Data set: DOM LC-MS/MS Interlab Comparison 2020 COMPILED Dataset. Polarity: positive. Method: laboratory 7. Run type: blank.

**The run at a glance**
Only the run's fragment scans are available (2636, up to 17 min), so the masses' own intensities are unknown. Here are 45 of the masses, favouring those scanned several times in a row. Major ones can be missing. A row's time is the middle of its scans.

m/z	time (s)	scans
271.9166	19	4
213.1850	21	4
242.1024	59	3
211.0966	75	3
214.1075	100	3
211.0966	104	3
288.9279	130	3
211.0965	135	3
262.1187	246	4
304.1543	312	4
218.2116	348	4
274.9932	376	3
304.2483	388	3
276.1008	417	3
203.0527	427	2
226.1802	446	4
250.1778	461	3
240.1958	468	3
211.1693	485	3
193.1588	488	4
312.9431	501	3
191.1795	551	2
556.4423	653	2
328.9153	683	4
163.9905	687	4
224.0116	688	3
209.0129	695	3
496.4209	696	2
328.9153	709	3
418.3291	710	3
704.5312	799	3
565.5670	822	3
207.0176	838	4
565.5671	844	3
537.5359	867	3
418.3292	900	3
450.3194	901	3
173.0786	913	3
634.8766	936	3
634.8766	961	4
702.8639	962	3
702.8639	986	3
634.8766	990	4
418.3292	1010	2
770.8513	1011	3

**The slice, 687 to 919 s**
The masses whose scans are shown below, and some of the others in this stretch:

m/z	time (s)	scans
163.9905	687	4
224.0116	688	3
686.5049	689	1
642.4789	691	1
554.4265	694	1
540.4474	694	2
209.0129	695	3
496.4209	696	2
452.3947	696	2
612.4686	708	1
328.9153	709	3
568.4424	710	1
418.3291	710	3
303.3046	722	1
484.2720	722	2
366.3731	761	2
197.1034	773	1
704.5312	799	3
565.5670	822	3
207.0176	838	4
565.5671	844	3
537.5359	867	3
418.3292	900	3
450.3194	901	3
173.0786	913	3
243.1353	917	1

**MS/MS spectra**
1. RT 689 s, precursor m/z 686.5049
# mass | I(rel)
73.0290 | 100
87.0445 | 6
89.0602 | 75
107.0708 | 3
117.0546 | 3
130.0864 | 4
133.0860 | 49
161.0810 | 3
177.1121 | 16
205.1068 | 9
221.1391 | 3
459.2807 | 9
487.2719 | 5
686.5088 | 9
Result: C34H72NO12+; most likely C34H68O12 as [M+NH4]+. No structure assigned. Estimated probability 0.95. Likely class: Carboxylic acids and derivatives.
Peak formulas, by exact mass: m/z 73.0290 C3H5O2+; m/z 87.0445 C4H7O2+; m/z 89.0602 C4H9O2+; m/z 133.0860 C6H13O3+; m/z 177.1121 C8H17O4+; m/z 205.1068 C9H17O5+; m/z 459.2807 C20H43O11+; m/z 686.5088 C34H72NO12+ (precursor)
Chance of each structure for C34H68O12 [M+NH4]+: 17% CCCCCCCCCCCCCOCCOCCOCCOCCOCCOCCOCCOCCOCCOCCC(=O)O; 12% CCCCCCCCCCCCCOCCOCCOCCOCCOCCOCCOCCOCCOCCOCCOC=O (in silico); 71% other

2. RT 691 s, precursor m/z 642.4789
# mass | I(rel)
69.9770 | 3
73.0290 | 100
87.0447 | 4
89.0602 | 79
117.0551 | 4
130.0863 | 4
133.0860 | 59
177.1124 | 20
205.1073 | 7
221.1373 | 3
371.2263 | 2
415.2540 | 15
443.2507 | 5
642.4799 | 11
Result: C32H68NO11+; most likely C32H64O11 as [M+NH4]+. No structure assigned. Estimated probability 0.95.
Peak formulas, by exact mass: m/z 73.0290 C3H5O2+; m/z 89.0602 C4H9O2+; m/z 117.0551 C5H9O3+; m/z 133.0860 C6H13O3+; m/z 177.1124 C8H17O4+; m/z 205.1073 C9H17O5+; m/z 415.2540 C18H39O10+; m/z 443.2507 C19H39O11+; m/z 642.4799 C32H68NO11+ (precursor)
Chance of each structure for C32H64O11 [M+NH4]+: 15% CCCCCCCCCCCCCOCCOCCOCCOCCOCCOCCOCCOCCOCCOC=O (in silico); 5% CCCCCCCCCCCCCOCCOCCOCCOCCOCCOCCOCCOCCOCCC(=O)O; 80% other

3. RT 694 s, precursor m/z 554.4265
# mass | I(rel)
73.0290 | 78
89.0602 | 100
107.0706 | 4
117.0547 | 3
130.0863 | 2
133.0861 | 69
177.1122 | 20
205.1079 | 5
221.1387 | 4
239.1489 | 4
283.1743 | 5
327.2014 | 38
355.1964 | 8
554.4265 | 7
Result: C28H60NO9+; most likely C28H56O9 as [M+NH4]+. No structure assigned. Estimated probability 0.95.
Peak formulas, by exact mass: m/z 73.0290 C3H5O2+; m/z 89.0602 C4H9O2+; m/z 107.0706 C4H11O3+; m/z 133.0861 C6H13O3+; m/z 177.1122 C8H17O4+; m/z 205.1079 C9H17O5+; m/z 221.1387 C10H21O5+; m/z 239.1489 C10H23O6+; m/z 327.2014 C14H31O8+; m/z 355.1964 C15H31O9+; m/z 554.4265 C28H60NO9+ (precursor)
Chance of each structure for C28H56O9 [M+NH4]+: 25% CCCCCCCCCCCCCC(=O)OCCOCCOCCOCCOCCOCCOCCO; 75% other

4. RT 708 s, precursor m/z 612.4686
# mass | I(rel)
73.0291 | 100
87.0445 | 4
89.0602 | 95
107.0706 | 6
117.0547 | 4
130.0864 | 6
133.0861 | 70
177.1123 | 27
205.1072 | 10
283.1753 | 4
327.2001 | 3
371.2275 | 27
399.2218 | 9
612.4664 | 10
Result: C31H66NO10+; most likely C31H62O10 as [M+NH4]+. No structure assigned. Estimated probability 0.94.
Peak formulas, by exact mass: m/z 73.0291 C3H5O2+; m/z 89.0602 C4H9O2+; m/z 107.0706 C4H11O3+; m/z 133.0861 C6H13O3+; m/z 177.1123 C8H17O4+; m/z 205.1072 C9H17O5+; m/z 283.1753 C12H27O7+; m/z 612.4664 C31H66NO10+ (precursor)

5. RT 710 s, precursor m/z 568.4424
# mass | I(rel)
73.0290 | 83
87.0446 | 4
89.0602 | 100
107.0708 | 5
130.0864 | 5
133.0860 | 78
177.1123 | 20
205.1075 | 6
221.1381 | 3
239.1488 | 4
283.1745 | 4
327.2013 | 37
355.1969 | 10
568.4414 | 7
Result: C29H62NO9+; most likely C29H58O9 as [M+NH4]+. No structure assigned. Estimated probability 0.94.
Peak formulas, by exact mass: m/z 73.0290 C3H5O2+; m/z 89.0602 C4H9O2+; m/z 107.0708 C4H11O3+; m/z 133.0860 C6H13O3+; m/z 177.1123 C8H17O4+; m/z 205.1075 C9H17O5+; m/z 239.1488 C10H23O6+; m/z 355.1969 C15H31O9+; m/z 568.4414 C29H62NO9+ (precursor)

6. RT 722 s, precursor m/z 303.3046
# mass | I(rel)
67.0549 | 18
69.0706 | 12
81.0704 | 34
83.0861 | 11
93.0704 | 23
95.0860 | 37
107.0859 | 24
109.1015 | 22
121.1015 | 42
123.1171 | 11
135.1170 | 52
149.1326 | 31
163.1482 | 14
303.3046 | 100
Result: The ion is C22H39+. Estimated probability 0.98.
Peak formulas, by exact mass: m/z 67.0549 C5H7+; m/z 69.0706 C5H9+; m/z 81.0704 C6H9+; m/z 83.0861 C6H11+; m/z 93.0704 C7H9+; m/z 95.0860 C7H11+; m/z 107.0859 C8H11+; m/z 109.1015 C8H13+; m/z 121.1015 C9H13+; m/z 123.1171 C9H15+; m/z 135.1170 C10H15+; m/z 149.1326 C11H17+; m/z 163.1482 C12H19+; m/z 303.3046 C22H39+ (precursor)
Chance of each structure for C22H40O [M+H-H2O]+: 5% 2-ethyl-3-[(2Z,5Z)-octadeca-2,5-dienyl]oxirane, CCCCCCCCCCCCC=CCC=CCC1OC1CC; 3% CCC=CCC=CCC=CC(O)CCCCCCCCCCC (in silico); 3% 2-dodecyl-3-[(2Z,5Z)-octa-2,5-dienyl]oxirane, CCC=CCC=CCC1OC1CCCCCCCCCCCC; 89% other

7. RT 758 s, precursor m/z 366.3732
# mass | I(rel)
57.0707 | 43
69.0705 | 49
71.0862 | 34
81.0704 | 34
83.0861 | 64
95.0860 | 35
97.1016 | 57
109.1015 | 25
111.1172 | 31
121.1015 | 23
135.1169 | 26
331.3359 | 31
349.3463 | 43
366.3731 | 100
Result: The ion is C24H48NO+. Estimated probability 1.00. Likely class: Fatty Acyls.
Peak formulas, by exact mass: m/z 57.0707 C4H9+; m/z 69.0705 C5H9+; m/z 71.0862 C5H11+; m/z 81.0704 C6H9+; m/z 83.0861 C6H11+; m/z 95.0860 C7H11+; m/z 97.1016 C7H13+; m/z 109.1015 C8H13+; m/z 111.1172 C8H15+; m/z 121.1015 C9H13+; m/z 135.1169 C10H15+; m/z 366.3731 C24H48NO+ (precursor)

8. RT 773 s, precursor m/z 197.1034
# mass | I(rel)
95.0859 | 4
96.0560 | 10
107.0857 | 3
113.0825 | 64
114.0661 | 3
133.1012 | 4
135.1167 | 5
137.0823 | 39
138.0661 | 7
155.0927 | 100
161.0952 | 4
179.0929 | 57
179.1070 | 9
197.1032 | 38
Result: C8H13N4O2+; most likely C8H12N4O2 as [M+H]+. No structure assigned. Estimated probability 0.97.
Peak formulas, by exact mass: m/z 96.0560 C4H6N3+; m/z 113.0825 C4H9N4+; m/z 137.0823 C6H9N4+; m/z 138.0661 C6H8N3O+; m/z 155.0927 C6H11N4O+; m/z 179.0929 C8H11N4O+; m/z 197.1032 C8H13N4O2+ (precursor)

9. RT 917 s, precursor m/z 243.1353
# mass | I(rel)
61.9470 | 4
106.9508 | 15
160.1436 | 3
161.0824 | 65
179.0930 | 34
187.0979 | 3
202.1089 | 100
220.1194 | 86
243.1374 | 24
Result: The ion is C12H15N6+. This ion alone may not settle the call. Estimated probability 0.98.
Peak formulas, by exact mass: m/z 161.0824 C8H9N4+; m/z 202.1089 C10H12N5+; m/z 243.1374 C12H15N6+ (precursor)

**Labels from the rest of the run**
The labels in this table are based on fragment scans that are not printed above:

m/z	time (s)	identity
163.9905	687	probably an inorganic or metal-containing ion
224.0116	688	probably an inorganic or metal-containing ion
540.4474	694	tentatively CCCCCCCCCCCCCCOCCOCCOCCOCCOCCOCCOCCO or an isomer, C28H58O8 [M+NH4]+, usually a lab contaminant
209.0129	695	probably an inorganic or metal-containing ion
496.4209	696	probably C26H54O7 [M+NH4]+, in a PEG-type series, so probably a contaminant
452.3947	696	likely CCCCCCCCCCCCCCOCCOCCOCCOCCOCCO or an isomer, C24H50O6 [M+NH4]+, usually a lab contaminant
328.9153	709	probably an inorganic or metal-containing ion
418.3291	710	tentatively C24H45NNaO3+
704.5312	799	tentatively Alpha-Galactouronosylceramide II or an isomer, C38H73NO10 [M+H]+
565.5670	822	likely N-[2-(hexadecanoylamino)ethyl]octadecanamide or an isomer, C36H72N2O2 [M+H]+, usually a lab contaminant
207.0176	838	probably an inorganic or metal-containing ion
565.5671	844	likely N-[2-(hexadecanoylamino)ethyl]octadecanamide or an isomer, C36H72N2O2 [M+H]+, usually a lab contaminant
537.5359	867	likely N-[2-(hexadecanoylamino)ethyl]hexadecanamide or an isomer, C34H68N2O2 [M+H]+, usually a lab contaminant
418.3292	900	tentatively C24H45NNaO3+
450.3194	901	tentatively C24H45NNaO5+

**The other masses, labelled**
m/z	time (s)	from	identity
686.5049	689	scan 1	probably C34H68O12 [M+NH4]+
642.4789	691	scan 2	probably C32H64O11 [M+NH4]+
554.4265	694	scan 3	probably C28H56O9 [M+NH4]+
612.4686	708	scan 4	probably C31H62O10 [M+NH4]+
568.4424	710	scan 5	probably C29H58O9 [M+NH4]+
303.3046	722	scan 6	C22H39+
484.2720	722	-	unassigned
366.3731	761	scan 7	C24H48NO+
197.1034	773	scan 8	probably C8H12N4O2 [M+H]+
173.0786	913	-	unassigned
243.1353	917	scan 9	probably C12H15N6+